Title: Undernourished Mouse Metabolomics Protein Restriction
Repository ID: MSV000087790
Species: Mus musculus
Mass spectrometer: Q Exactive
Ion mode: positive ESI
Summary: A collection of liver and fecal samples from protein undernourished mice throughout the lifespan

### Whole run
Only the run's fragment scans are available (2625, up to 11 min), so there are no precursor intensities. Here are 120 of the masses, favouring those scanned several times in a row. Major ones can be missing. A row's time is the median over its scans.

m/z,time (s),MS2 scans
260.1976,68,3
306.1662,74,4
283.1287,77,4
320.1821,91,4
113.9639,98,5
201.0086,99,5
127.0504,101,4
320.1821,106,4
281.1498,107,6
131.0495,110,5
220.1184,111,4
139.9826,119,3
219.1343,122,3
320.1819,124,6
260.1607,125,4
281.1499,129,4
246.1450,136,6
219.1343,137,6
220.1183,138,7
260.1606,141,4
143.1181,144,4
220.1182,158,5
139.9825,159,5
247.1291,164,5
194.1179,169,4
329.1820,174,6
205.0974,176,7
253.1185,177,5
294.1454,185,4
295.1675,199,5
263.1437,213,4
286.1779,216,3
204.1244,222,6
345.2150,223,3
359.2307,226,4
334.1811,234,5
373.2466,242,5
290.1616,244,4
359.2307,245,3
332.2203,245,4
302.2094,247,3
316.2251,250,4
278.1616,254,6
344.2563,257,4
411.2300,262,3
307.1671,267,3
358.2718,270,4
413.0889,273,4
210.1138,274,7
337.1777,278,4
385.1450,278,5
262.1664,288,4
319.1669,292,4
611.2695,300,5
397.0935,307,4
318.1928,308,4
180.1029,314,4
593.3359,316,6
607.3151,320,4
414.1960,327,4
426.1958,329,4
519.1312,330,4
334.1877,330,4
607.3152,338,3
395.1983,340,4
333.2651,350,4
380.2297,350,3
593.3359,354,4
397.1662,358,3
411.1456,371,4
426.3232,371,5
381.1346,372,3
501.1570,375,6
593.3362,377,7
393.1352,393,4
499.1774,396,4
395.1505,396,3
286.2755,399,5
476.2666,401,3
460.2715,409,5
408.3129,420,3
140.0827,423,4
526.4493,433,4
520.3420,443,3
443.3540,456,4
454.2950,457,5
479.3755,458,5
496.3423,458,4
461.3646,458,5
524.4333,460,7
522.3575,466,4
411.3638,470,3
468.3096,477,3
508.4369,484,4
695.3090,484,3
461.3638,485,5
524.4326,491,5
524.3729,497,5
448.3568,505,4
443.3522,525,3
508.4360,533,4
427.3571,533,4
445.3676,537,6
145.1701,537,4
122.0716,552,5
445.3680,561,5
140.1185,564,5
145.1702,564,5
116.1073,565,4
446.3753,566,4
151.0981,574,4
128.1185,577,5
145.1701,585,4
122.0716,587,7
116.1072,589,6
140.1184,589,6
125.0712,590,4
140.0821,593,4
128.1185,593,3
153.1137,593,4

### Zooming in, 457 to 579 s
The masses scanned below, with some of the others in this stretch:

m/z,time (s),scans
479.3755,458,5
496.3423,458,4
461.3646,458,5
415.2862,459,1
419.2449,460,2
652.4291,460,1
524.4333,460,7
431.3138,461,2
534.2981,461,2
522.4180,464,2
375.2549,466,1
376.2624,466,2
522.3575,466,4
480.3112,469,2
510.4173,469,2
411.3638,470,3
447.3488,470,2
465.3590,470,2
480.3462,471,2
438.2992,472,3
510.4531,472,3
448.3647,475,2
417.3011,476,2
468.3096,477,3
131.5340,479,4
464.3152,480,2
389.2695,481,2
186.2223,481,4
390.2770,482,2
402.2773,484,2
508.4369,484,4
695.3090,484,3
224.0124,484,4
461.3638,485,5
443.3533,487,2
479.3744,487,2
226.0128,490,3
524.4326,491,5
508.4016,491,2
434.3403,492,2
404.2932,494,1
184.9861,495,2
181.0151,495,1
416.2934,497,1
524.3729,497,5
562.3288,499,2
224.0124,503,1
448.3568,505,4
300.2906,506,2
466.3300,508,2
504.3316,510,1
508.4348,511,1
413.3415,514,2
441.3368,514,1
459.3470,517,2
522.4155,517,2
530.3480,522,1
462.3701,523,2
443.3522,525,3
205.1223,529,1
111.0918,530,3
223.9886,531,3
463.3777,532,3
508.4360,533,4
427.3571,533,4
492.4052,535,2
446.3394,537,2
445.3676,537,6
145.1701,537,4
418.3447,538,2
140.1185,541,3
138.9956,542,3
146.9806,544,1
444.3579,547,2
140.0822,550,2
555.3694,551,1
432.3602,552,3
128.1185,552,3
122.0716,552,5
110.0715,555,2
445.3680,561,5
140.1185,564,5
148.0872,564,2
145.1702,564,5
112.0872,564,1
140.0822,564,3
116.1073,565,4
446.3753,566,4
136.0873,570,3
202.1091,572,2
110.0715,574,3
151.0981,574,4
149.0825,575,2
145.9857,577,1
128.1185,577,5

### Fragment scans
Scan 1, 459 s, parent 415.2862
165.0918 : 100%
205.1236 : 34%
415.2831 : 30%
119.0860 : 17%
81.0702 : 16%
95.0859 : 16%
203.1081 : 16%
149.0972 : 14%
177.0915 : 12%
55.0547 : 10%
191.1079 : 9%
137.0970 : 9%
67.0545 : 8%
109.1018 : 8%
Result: Ion formula C26H39O4+; adduct and structure open. Confidence 1.00.
Annotated peaks: m/z 55.0547 C4H7+; m/z 67.0545 C5H7+; m/z 81.0702 C6H9+; m/z 95.0859 C7H11+; m/z 109.1018 C8H13+; m/z 119.0860 C9H11+; m/z 137.0970 C9H13O+; m/z 149.0972 C10H13O+; m/z 165.0918 C10H13O2+; m/z 177.0915 C11H13O2+; m/z 191.1079 C12H15O2+; m/z 203.1081 C13H15O2+; m/z 205.1236 C13H17O2+; m/z 415.2831 C26H39O4+ (precursor)

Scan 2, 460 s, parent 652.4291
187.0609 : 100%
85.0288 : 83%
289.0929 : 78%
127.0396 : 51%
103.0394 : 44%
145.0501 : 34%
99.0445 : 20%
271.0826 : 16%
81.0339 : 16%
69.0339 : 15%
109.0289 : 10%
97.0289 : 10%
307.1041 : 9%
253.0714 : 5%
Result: Ion formula probably C32H62NO12+. Confidence 0.55.
Annotated peaks: m/z 69.0339 C4H5O+; m/z 81.0339 C5H5O+; m/z 85.0288 C4H5O2+; m/z 97.0289 C5H5O2+; m/z 99.0445 C5H7O2+; m/z 103.0394 C4H7O3+; m/z 109.0289 C6H5O2+; m/z 127.0396 C6H7O3+; m/z 145.0501 C6H9O4+; m/z 187.0609 C8H11O5+; m/z 253.0714 C12H13O6+; m/z 271.0826 C12H15O7+; m/z 289.0929 C12H17O8+; m/z 307.1041 C12H19O9+

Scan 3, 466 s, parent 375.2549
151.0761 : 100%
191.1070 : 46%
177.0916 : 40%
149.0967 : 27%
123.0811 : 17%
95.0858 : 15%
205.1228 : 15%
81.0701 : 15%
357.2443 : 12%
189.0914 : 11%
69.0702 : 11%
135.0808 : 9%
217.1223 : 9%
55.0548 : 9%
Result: Ion formula C23H35O4+; adduct and structure open. Confidence 0.99.
Annotated peaks: m/z 55.0548 C4H7+; m/z 69.0702 C5H9+; m/z 81.0701 C6H9+; m/z 95.0858 C7H11+; m/z 123.0811 C8H11O+; m/z 135.0808 C9H11O+; m/z 149.0967 C10H13O+; m/z 151.0761 C9H11O2+; m/z 177.0916 C11H13O2+; m/z 189.0914 C12H13O2+; m/z 191.1070 C12H15O2+; m/z 205.1228 C13H17O2+; m/z 217.1223 C14H17O2+; m/z 357.2443 C23H33O3+ (H2O lost)

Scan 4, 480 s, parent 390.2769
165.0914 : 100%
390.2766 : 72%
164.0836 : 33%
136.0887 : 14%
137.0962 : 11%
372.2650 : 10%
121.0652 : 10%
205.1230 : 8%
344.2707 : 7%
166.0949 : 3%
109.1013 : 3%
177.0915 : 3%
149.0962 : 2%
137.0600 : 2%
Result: Formula C22H35N3O3 ([M+H]+), rings plus double bonds: 7. No structure assigned.
Annotated peaks: m/z 121.0652 C8H9O+; m/z 137.0962 C9H13O+; m/z 165.0914 C10H13O2+; m/z 205.1230 C13H17O2+; m/z 344.2707 C21H34N3O+ (CH2O2 lost); m/z 372.2650 C22H34N3O2+ (H2O lost); m/z 390.2766 C22H36N3O3+ (precursor)

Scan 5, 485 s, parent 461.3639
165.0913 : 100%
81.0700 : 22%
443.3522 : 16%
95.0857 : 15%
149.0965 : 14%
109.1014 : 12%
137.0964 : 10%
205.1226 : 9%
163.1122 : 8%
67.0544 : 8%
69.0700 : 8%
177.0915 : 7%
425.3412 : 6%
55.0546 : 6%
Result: [M+H]+ of C29H48O4; a weak lead is 13'-carboxy-alpha-tocopherol, Cc1c(C)c2c(c(C)c1O)CCC(C)(CCCC(C)CCCC(C)CCCC(C)C(=O)O)O2 or something close to it. Confidence 0.51. Class: Prenol lipids.
Annotated peaks: m/z 55.0546 C4H7+; m/z 67.0544 C5H7+; m/z 69.0700 C5H9+; m/z 81.0700 C6H9+; m/z 95.0857 C7H11+; m/z 109.1014 C8H13+; m/z 137.0964 C9H13O+; m/z 149.0965 C10H13O+; m/z 163.1122 C11H15O+; m/z 165.0913 C10H13O2+; m/z 177.0915 C11H13O2+; m/z 205.1226 C13H17O2+; m/z 425.3412 C29H45O2+ (2 H2O lost); m/z 443.3522 C29H47O3+ (H2O lost)
Structure candidates for C29H48O4 [M+H]+, most likely first: 13'-carboxy-alpha-tocopherol, Cc1c(C)c2c(c(C)c1O)CCC(C)(CCCC(C)CCCC(C)CCCC(C)C(=O)O)O2 (0.33); other (0.67)

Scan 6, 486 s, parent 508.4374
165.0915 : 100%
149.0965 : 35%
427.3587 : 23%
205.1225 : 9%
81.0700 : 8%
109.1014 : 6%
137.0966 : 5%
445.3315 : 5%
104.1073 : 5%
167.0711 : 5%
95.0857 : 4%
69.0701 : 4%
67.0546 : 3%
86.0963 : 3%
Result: Likely formula C31H54O4 ([M+NH4]+, ion C31H58NO4+). Confidence 0.88.
Annotated peaks: m/z 81.0700 C6H9+; m/z 95.0857 C7H11+; m/z 109.1014 C8H13+; m/z 137.0966 C9H13O+; m/z 149.0965 C10H13O+; m/z 165.0915 C10H13O2+; m/z 167.0711 C9H11O3+; m/z 205.1225 C13H17O2+; m/z 427.3587 C29H47O2+

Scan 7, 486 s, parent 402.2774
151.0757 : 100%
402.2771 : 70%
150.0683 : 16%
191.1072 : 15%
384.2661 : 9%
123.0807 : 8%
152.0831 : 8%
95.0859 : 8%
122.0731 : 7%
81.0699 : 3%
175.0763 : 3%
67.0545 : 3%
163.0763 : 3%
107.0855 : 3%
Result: Candidate ion formulas, none certain: C23H36N3O3+ 0.57. The first would be C23H35N3O3 as [M+H]+. Under C23H36N3O3+: fragments: 384.2661 C23H34N3O2+, 191.1072 C12H15O2+, 152.0831 C7H10N3O+, 151.0757 C9H11O2+, 123.0807 C8H11O+, 95.0859 C7H11+.

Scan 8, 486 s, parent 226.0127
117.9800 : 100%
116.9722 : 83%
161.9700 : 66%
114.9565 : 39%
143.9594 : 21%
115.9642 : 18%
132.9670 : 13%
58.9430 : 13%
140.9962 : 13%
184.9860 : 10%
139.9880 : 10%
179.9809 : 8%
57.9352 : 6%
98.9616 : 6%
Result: Reads as inorganic or metal-containing ion. Confidence 0.80.

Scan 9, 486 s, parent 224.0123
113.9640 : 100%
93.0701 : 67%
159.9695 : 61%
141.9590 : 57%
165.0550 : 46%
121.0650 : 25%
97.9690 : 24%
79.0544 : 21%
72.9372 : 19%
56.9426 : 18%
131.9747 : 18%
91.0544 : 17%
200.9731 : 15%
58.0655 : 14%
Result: Reads as inorganic or metal-containing ion. Confidence 0.80.

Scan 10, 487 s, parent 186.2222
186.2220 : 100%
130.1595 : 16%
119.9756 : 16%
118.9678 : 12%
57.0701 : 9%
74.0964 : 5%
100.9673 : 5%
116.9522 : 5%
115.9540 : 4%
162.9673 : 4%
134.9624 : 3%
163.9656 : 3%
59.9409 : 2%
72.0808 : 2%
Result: Ion formula C12H28N+; adduct and structure open.

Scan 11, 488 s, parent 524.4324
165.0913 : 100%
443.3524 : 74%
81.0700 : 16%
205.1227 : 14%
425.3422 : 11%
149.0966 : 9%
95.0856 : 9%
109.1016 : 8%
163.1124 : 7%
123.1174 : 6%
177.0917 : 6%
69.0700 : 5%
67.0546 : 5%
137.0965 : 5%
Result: Likely formula C31H54O5 ([M+NH4]+, ion C31H58NO5+). Confidence 0.88.
Annotated peaks: m/z 67.0546 C5H7+; m/z 69.0700 C5H9+; m/z 81.0700 C6H9+; m/z 95.0856 C7H11+; m/z 109.1016 C8H13+; m/z 123.1174 C9H15+; m/z 137.0965 C9H13O+; m/z 149.0966 C10H13O+; m/z 163.1124 C11H15O+; m/z 165.0913 C10H13O2+; m/z 177.0917 C11H13O2+; m/z 205.1227 C13H17O2+; m/z 425.3422 C29H45O2+; m/z 443.3524 C29H47O3+

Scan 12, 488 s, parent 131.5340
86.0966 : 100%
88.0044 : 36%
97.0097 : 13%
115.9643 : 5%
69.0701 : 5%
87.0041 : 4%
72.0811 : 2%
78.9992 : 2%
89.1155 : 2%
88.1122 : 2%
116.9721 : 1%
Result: Unassigned.

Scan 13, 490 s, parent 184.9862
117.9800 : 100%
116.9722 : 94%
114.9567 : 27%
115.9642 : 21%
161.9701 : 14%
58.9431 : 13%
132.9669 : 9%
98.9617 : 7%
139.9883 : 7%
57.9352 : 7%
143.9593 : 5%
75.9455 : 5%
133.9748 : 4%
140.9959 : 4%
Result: Reads as inorganic or metal-containing ion. Confidence 0.80.

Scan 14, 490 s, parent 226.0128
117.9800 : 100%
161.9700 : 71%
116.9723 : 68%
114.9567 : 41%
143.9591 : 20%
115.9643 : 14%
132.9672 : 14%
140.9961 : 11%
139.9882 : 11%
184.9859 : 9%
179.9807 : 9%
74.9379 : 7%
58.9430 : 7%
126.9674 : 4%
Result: Reads as inorganic or metal-containing ion. Confidence 0.80.

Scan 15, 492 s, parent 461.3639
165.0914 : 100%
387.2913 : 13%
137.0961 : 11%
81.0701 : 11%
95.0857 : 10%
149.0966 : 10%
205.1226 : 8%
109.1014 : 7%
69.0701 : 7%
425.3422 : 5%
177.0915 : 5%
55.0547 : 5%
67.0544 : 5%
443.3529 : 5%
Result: [M+H]+ of C29H48O4; a weak lead is 13'-carboxy-alpha-tocopherol, Cc1c(C)c2c(c(C)c1O)CCC(C)(CCCC(C)CCCC(C)CCCC(C)C(=O)O)O2 or something close to it. Confidence 0.53.
Annotated peaks: m/z 55.0547 C4H7+; m/z 67.0544 C5H7+; m/z 69.0701 C5H9+; m/z 81.0701 C6H9+; m/z 95.0857 C7H11+; m/z 109.1014 C8H13+; m/z 137.0961 C9H13O+; m/z 149.0966 C10H13O+; m/z 165.0914 C10H13O2+; m/z 177.0915 C11H13O2+; m/z 205.1226 C13H17O2+; m/z 387.2913 C25H39O3+ (C4H10O lost); m/z 425.3422 C29H45O2+ (2 H2O lost); m/z 443.3529 C29H47O3+ (H2O lost)

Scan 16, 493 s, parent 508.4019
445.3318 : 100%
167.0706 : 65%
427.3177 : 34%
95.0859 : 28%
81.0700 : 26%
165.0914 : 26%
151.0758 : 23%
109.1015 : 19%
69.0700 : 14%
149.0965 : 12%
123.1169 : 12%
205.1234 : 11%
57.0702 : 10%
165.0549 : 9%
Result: Likely formula C30H50O5 ([M+NH4]+, ion C30H54NO5+). A better scan would help confirm this. Confidence 0.78.
Annotated peaks: m/z 57.0702 C4H9+; m/z 69.0700 C5H9+; m/z 81.0700 C6H9+; m/z 95.0859 C7H11+; m/z 109.1015 C8H13+; m/z 123.1169 C9H15+; m/z 149.0965 C10H13O+; m/z 151.0758 C9H11O2+; m/z 165.0549 C9H9O3+; m/z 165.0914 C10H13O2+; m/z 167.0706 C9H11O3+; m/z 205.1234 C13H17O2+; m/z 445.3318 C28H45O4+

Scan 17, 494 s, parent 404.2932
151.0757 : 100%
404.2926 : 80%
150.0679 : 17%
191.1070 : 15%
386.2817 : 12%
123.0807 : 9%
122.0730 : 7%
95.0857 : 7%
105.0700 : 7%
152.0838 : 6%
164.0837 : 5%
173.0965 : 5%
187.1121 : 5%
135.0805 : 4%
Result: Level 4: C23H37N3O3 | [M+H]+.
Annotated peaks: m/z 95.0857 C7H11+; m/z 105.0700 C8H9+; m/z 123.0807 C8H11O+; m/z 151.0757 C9H11O2+; m/z 173.0965 C12H13O+; m/z 187.1121 C13H15O+; m/z 191.1070 C12H15O2+; m/z 386.2817 C23H36N3O2+ (H2O lost); m/z 404.2926 C23H38N3O3+ (precursor)

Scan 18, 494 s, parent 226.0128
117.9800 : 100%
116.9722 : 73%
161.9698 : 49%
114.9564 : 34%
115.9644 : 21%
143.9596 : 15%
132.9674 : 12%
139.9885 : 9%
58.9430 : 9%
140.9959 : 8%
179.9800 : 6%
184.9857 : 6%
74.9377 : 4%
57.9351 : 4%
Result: Reads as inorganic or metal-containing ion. Confidence 0.80.

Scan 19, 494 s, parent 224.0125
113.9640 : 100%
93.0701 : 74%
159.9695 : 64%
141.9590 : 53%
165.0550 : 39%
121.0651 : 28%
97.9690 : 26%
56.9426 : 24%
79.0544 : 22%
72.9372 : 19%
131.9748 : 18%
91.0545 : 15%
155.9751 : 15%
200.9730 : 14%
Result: Reads as inorganic or metal-containing ion. Confidence 0.80.

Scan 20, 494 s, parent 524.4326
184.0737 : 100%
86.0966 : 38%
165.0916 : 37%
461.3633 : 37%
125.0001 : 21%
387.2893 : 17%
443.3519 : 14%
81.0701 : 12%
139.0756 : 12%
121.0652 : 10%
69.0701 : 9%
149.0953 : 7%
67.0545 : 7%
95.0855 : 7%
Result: Small ions: 86.0966 C5H12N+, 81.0701 C6H9+, 69.0701 C5H9+, 67.0545 C5H7+.

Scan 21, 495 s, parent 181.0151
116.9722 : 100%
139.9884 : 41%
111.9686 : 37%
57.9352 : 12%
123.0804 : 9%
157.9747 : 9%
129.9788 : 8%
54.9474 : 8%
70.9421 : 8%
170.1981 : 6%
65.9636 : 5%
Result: Reads as inorganic or metal-containing ion. Confidence 0.80.

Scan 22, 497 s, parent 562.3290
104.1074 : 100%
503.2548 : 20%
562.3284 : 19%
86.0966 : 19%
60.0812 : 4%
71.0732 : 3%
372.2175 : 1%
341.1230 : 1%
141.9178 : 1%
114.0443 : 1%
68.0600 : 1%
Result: A weak lead: LPC 18:0, C26H54NO7P, [M+K]+. Confidence 0.56.
Annotated peaks: m/z 86.0966 C5H12N+; m/z 104.1074 C5H14NO+; m/z 503.2548 C23H45KO7P+ (C3H9N lost); m/z 562.3284 C26H54KNO7P+ (precursor)

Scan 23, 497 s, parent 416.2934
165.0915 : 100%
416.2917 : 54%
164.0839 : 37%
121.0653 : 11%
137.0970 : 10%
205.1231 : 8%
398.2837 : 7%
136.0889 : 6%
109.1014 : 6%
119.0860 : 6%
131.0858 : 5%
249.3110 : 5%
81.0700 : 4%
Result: Candidate ion formulas, none certain: C22H43NO4P+ 0.44; C24H38N3O3+ 0.21. Small ions: 119.0860 C9H11+, 109.1014 C8H13+.

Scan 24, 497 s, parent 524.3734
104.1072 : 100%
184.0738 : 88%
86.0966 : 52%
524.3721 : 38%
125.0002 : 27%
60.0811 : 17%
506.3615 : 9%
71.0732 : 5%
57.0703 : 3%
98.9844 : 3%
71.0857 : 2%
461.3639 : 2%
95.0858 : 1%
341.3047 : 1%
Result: Comes out with scan 22, and the two masses fit one molecule, C26H54NO7P, as [M+K]+ there and [M+H]+ here. Fragments are those of a lysophosphatidylcholine. Mass fits LPC 18:0, C26H54NO7P, as [M+H]+. The spectrum gives chain length, not branching or attachment site.
Annotated peaks: m/z 60.0811 C3H10N+; m/z 86.0966 C5H12N+; m/z 104.1072 C5H14NO+; m/z 125.0002 C2H6O4P+; m/z 184.0738 C5H15NO4P+; m/z 506.3615 C26H53NO6P+ (H2O lost); m/z 524.3721 C26H55NO7P+ (precursor)

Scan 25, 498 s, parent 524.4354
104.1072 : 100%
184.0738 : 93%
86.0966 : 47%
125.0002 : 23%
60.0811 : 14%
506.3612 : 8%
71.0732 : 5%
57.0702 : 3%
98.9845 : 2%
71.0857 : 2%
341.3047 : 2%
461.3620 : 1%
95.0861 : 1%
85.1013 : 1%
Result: Small ions: 104.1072 C5H14NO+, 86.0966 C5H12N+, 60.0811 C3H10N+. Often a marker: 104.1072 (choline); isomers are possible.

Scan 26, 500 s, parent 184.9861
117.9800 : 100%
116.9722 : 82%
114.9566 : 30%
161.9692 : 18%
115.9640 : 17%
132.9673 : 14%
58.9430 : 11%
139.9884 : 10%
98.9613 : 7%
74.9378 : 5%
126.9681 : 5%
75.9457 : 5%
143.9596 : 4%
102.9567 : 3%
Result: Reads as inorganic or metal-containing ion. Confidence 0.80.

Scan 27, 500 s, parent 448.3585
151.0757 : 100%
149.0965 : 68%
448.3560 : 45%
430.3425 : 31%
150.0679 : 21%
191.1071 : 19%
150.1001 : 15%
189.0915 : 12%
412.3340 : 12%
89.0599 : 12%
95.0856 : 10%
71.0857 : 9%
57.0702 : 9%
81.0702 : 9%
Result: Small ions: 95.0856 C7H11+, 89.0599 C4H9O2+, 81.0702 C6H9+, 71.0857 C5H11+, 57.0702 C4H9+.

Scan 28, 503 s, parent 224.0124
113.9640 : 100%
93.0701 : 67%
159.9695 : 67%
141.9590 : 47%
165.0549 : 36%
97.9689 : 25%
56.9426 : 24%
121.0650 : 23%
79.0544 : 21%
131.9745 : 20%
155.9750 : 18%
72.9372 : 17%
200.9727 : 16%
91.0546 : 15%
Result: Reads as inorganic or metal-containing ion. Confidence 0.80.

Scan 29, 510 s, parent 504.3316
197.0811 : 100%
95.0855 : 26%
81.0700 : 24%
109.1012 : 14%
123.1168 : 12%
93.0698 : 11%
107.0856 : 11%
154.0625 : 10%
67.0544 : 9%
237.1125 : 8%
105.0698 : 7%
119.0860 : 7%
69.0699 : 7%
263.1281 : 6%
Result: Likely formula C29H42O6 ([M+NH4]+, ion C29H46NO6+). Confidence 0.92.
Annotated peaks: m/z 67.0544 C5H7+; m/z 69.0699 C5H9+; m/z 81.0700 C6H9+; m/z 93.0698 C7H9+; m/z 95.0855 C7H11+; m/z 105.0698 C8H9+; m/z 107.0856 C8H11+; m/z 109.1012 C8H13+; m/z 119.0860 C9H11+; m/z 123.1168 C9H15+; m/z 197.0811 C10H13O4+; m/z 237.1125 C13H17O4+; m/z 263.1281 C15H19O4+

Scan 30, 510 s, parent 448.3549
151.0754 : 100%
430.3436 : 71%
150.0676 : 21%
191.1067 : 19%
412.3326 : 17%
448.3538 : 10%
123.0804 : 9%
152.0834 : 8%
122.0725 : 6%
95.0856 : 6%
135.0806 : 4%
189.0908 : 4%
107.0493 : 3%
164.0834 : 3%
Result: Ion formula probably C28H47O4+. The selected precursor is its M+1 isotope peak. Confidence 0.78.

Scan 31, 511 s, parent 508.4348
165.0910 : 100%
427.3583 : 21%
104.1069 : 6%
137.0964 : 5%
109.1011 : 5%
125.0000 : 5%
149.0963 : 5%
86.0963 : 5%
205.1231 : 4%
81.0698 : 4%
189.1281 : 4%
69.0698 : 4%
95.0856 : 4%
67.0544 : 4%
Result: Likely formula C31H54O4 ([M+NH4]+, ion C31H58NO4+). A better scan would help confirm this. Confidence 0.78.
Annotated peaks: m/z 67.0544 C5H7+; m/z 69.0698 C5H9+; m/z 81.0698 C6H9+; m/z 95.0856 C7H11+; m/z 109.1011 C8H13+; m/z 137.0964 C9H13O+; m/z 149.0963 C10H13O+; m/z 165.0910 C10H13O2+; m/z 189.1281 C13H17O+; m/z 205.1231 C13H17O2+; m/z 427.3583 C29H47O2+

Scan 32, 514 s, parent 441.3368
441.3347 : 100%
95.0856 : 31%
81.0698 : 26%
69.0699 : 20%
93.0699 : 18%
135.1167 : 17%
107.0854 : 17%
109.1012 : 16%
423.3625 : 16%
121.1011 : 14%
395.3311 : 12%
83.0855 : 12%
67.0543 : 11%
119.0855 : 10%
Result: Ion formula probably C29H45O3+. Confidence 0.88.
Annotated peaks: m/z 67.0543 C5H7+; m/z 69.0699 C5H9+; m/z 81.0698 C6H9+; m/z 83.0855 C6H11+; m/z 93.0699 C7H9+; m/z 95.0856 C7H11+; m/z 107.0854 C8H11+; m/z 109.1012 C8H13+; m/z 119.0855 C9H11+; m/z 121.1011 C9H13+; m/z 135.1167 C10H15+; m/z 395.3311 C28H43O+ (CH2O2 lost); m/z 441.3347 C29H45O3+ (precursor)

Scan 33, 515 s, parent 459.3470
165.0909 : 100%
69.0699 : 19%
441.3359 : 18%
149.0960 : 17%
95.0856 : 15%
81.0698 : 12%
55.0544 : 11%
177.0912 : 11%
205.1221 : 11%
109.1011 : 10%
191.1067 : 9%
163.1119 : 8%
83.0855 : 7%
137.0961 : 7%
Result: Likely formula C29H46O4 ([M+H]+, ion C29H47O4+). Confidence 0.72.
Annotated peaks: m/z 55.0544 C4H7+; m/z 69.0699 C5H9+; m/z 81.0698 C6H9+; m/z 83.0855 C6H11+; m/z 95.0856 C7H11+; m/z 109.1011 C8H13+; m/z 137.0961 C9H13O+; m/z 149.0960 C10H13O+; m/z 163.1119 C11H15O+; m/z 165.0909 C10H13O2+; m/z 177.0912 C11H13O2+; m/z 191.1067 C12H15O2+; m/z 205.1221 C13H17O2+; m/z 441.3359 C29H45O3+ (H2O lost)
Structure candidates for C29H46O4 [M+H]+, most likely first: CC(=CCCC(C)CCCC(C)CCCC1(C)CCc2c(C)c(O)c(C)c(C)c2O1)C(=O)O (in silico) (0.14); Cc1c(C)c2c(c(C=O)c1O)CCC(C)(C(=O)CCC(C)CCCC(C)CCCC(C)C)O2 (0.10); other (0.76)

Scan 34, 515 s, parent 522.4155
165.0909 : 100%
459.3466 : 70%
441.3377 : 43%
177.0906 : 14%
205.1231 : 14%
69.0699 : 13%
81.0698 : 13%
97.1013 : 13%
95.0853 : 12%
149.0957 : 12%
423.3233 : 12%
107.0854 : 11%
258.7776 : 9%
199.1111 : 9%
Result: Likely formula C31H52O5 ([M+NH4]+, ion C31H56NO5+). Confidence 0.89.
Annotated peaks: m/z 69.0699 C5H9+; m/z 81.0698 C6H9+; m/z 95.0853 C7H11+; m/z 97.1013 C7H13+; m/z 107.0854 C8H11+; m/z 149.0957 C10H13O+; m/z 165.0909 C10H13O2+; m/z 177.0906 C11H13O2+; m/z 199.1111 C14H15O+; m/z 205.1231 C13H17O2+; m/z 441.3377 C29H45O3+; m/z 459.3466 C29H47O4+

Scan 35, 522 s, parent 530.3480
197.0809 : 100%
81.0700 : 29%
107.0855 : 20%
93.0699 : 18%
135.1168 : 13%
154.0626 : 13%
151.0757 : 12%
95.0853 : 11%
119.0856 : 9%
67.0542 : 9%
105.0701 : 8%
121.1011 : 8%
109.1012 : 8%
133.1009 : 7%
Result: Ion formula probably C31H48NO6+. Confidence 0.70.
Annotated peaks: m/z 67.0542 C5H7+; m/z 81.0700 C6H9+; m/z 93.0699 C7H9+; m/z 95.0853 C7H11+; m/z 105.0701 C8H9+; m/z 107.0855 C8H11+; m/z 109.1012 C8H13+; m/z 119.0856 C9H11+; m/z 121.1011 C9H13+; m/z 133.1009 C10H13+; m/z 135.1168 C10H15+; m/z 151.0757 C9H11O2+; m/z 197.0809 C10H13O4+

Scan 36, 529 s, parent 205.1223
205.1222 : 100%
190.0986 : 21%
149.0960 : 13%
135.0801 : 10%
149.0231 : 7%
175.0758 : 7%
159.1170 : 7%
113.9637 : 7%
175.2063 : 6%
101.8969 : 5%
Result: Ion formula C13H17O2+; adduct and structure open. Confidence 1.00.
Annotated peaks: m/z 135.0801 C9H11O+ (C4H6O lost); m/z 149.0960 C10H13O+ (C3H4O lost); m/z 159.1170 C12H15+ (CH2O2 lost); m/z 175.0758 C11H11O2+ (C2H6 lost); m/z 205.1222 C13H17O2+ (precursor)
Structure candidates for C13H16O2 [M+H]+, most likely first: 2,5,7,8-tetramethyl-2H-chromen-6-ol, Cc1c(C)c2c(c(C)c1O)C=CC(C)O2 (0.07); 8-hydroxy-4,5,7-trimethyl-3,4-dihydro-2H-naphthalen-1-one, Cc1cc(C)c2c(c1O)C(=O)CCC2C (0.04); 6-methoxy-2,4,7-trimethyl-2,3-dihydroinden-1-one, COc1cc(C)c2c(c1C)C(=O)C(C)C2 (0.03); other (0.86)

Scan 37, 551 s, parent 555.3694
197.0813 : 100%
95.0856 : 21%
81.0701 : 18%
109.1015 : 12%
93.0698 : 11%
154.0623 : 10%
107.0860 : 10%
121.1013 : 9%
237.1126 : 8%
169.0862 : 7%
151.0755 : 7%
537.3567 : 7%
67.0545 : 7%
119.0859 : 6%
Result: Ion formula C34H51O6+; adduct and structure open. Confidence 0.94.
Annotated peaks: m/z 67.0545 C5H7+; m/z 81.0701 C6H9+; m/z 93.0698 C7H9+; m/z 95.0856 C7H11+; m/z 107.0860 C8H11+; m/z 109.1015 C8H13+; m/z 119.0859 C9H11+; m/z 121.1013 C9H13+; m/z 151.0755 C9H11O2+; m/z 169.0862 C9H13O3+; m/z 197.0813 C10H13O4+; m/z 237.1126 C13H17O4+; m/z 537.3567 C34H49O5+ (H2O lost)

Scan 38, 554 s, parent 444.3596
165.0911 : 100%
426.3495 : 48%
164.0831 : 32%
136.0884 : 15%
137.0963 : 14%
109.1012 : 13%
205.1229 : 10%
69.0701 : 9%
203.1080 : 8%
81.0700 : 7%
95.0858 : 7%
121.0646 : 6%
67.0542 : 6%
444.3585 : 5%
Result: Ion C27H46N3O2+; neutral C27H45N3O2, RDBE 7; structure open.
Annotated peaks: m/z 67.0542 C5H7+; m/z 69.0701 C5H9+; m/z 81.0700 C6H9+; m/z 95.0858 C7H11+; m/z 109.1012 C8H13+; m/z 121.0646 C8H9O+; m/z 137.0963 C9H13O+; m/z 164.0831 C8H10N3O+; m/z 165.0911 C10H13O2+; m/z 203.1080 C13H15O2+; m/z 205.1229 C13H17O2+; m/z 426.3495 C27H44N3O+ (H2O lost); m/z 444.3585 C27H46N3O2+ (precursor)

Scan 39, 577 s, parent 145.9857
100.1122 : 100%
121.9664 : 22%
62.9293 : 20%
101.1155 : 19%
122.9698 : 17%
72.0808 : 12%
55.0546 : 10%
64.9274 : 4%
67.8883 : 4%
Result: No confident match or formula.

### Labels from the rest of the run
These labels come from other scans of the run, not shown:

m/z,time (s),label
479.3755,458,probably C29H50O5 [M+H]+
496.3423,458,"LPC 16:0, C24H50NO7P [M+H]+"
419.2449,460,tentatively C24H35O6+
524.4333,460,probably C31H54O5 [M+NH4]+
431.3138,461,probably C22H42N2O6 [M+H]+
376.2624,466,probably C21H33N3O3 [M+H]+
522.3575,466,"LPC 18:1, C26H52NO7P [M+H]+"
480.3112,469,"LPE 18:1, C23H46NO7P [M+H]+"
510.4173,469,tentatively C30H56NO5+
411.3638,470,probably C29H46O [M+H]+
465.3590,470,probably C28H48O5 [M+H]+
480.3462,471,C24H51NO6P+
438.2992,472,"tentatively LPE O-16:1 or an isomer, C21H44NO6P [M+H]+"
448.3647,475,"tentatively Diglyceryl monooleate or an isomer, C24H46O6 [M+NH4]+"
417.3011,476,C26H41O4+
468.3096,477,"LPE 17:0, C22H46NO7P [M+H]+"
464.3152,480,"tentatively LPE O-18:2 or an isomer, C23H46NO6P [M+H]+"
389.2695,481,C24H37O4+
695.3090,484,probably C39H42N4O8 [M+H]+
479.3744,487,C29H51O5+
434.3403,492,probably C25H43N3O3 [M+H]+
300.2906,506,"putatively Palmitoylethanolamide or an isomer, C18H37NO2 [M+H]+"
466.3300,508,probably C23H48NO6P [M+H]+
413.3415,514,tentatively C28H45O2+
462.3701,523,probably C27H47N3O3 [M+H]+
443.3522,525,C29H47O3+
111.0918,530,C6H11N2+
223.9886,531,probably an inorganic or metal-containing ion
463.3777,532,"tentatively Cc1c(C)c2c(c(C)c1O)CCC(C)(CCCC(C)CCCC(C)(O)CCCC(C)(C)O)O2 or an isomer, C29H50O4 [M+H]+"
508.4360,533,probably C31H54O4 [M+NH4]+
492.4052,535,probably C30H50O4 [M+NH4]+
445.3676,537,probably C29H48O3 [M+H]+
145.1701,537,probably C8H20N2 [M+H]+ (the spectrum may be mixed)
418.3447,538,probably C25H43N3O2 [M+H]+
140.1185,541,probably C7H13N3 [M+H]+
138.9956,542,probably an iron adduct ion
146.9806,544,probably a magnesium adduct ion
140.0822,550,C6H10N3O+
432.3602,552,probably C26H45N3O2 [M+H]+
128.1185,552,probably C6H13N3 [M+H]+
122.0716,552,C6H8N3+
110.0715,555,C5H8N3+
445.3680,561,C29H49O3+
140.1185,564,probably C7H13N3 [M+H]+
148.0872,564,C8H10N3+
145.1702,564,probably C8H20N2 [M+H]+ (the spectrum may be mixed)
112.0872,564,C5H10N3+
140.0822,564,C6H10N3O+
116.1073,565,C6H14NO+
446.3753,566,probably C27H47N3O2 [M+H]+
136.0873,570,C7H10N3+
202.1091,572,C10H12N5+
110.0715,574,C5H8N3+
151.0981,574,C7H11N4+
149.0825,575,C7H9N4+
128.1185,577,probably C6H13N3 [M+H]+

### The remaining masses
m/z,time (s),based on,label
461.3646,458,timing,probably [M+H-H2O]+ of the molecule that gives 479.3755 (C29H50O5)
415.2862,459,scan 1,C26H39O4+
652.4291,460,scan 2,tentatively C32H62NO12+
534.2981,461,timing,probably [M+K]+ of the molecule that gives 496.3423 (LPC 16:0)
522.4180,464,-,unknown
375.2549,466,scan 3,C23H35O4+
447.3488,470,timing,probably [M+H-H2O]+ of the molecule that gives 465.3590 (C28H48O5)
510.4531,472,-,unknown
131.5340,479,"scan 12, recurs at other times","unknown (perhaps background, or a peak's tail)"
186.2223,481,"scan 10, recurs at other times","probably C12H28N+ (perhaps background, or a peak's tail)"
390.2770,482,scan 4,probably C22H35N3O3 [M+H]+
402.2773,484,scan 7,unknown
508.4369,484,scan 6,probably C31H54O4 [M+NH4]+
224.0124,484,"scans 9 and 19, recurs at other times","probably an inorganic or metal-containing ion (perhaps background, or a peak's tail)"
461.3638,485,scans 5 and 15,"tentatively 13'-carboxy-alpha-tocopherol or an isomer, C29H48O4 [M+H]+"
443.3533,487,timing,probably [M+H-H2O]+ of the molecule that gives 461.3638 (tentatively 13'-carboxy-alpha-tocopherol or an isomer)
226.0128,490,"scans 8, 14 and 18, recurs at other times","probably an inorganic or metal-containing ion (perhaps background, or a peak's tail)"
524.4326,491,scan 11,probably C31H54O5 [M+NH4]+
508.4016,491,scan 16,probably C30H50O5 [M+NH4]+
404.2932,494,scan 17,probably C23H37N3O3 [M+H]+
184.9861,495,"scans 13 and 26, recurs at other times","probably an inorganic or metal-containing ion (perhaps background, or a peak's tail)"
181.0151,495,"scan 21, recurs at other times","probably an inorganic or metal-containing ion (perhaps background, or a peak's tail)"
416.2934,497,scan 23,unknown
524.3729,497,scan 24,"LPC 18:0, C26H54NO7P [M+H]+"
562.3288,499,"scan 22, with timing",probably [M+K]+ of the molecule that gives 524.3729 (LPC 18:0)
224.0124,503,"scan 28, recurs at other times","probably an inorganic or metal-containing ion (perhaps background, or a peak's tail)"
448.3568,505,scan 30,perhaps an isotope peak of C28H47O4+
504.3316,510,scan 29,probably C29H42O6 [M+NH4]+
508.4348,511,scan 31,probably C31H54O4 [M+NH4]+
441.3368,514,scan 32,tentatively C29H45O3+
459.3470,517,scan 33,probably C29H46O4 [M+H]+
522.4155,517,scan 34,probably C31H52O5 [M+NH4]+
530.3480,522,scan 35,tentatively C31H48NO6+
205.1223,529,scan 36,C13H17O2+
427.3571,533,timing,probably [M+H-2H2O]+ of the molecule that gives 463.3777 (C29H50O4)
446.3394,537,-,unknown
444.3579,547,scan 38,C27H46N3O2+
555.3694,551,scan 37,C34H51O6+
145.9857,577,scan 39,unknown

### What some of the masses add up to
- At 458 s, 2 masses probably come from one molecule, C29H50O5: 479.3755 [M+H]+ and 461.3646 [M+H-H2O]+.
- At 458 s, 2 masses probably come from one molecule, LPC 16:0 (C24H50NO7P): 496.3423 [M+H]+ and 534.2981 [M+K]+.
- At 470 s, 2 masses probably come from one molecule, C28H48O5: 465.3590 [M+H]+ and 447.3488 [M+H-H2O]+.
- At 485 s, 2 masses probably come from one molecule, tentatively 13'-carboxy-alpha-tocopherol or an isomer (C29H48O4): 461.3638 [M+H]+ and 443.3533 [M+H-H2O]+.
- At 497 s, 2 masses probably come from one molecule, LPC 18:0 (C26H54NO7P): 524.3729 [M+H]+ and 562.3288 [M+K]+.
- At 532 s, 2 masses probably come from one molecule, tentatively Cc1c(C)c2c(c(C)c1O)CCC(C)(CCCC(C)CCCC(C)(O)CCCC(C)(C)O)O2 or an isomer (C29H50O4): 463.3777 [M+H]+ and 427.3571 [M+H-2H2O]+.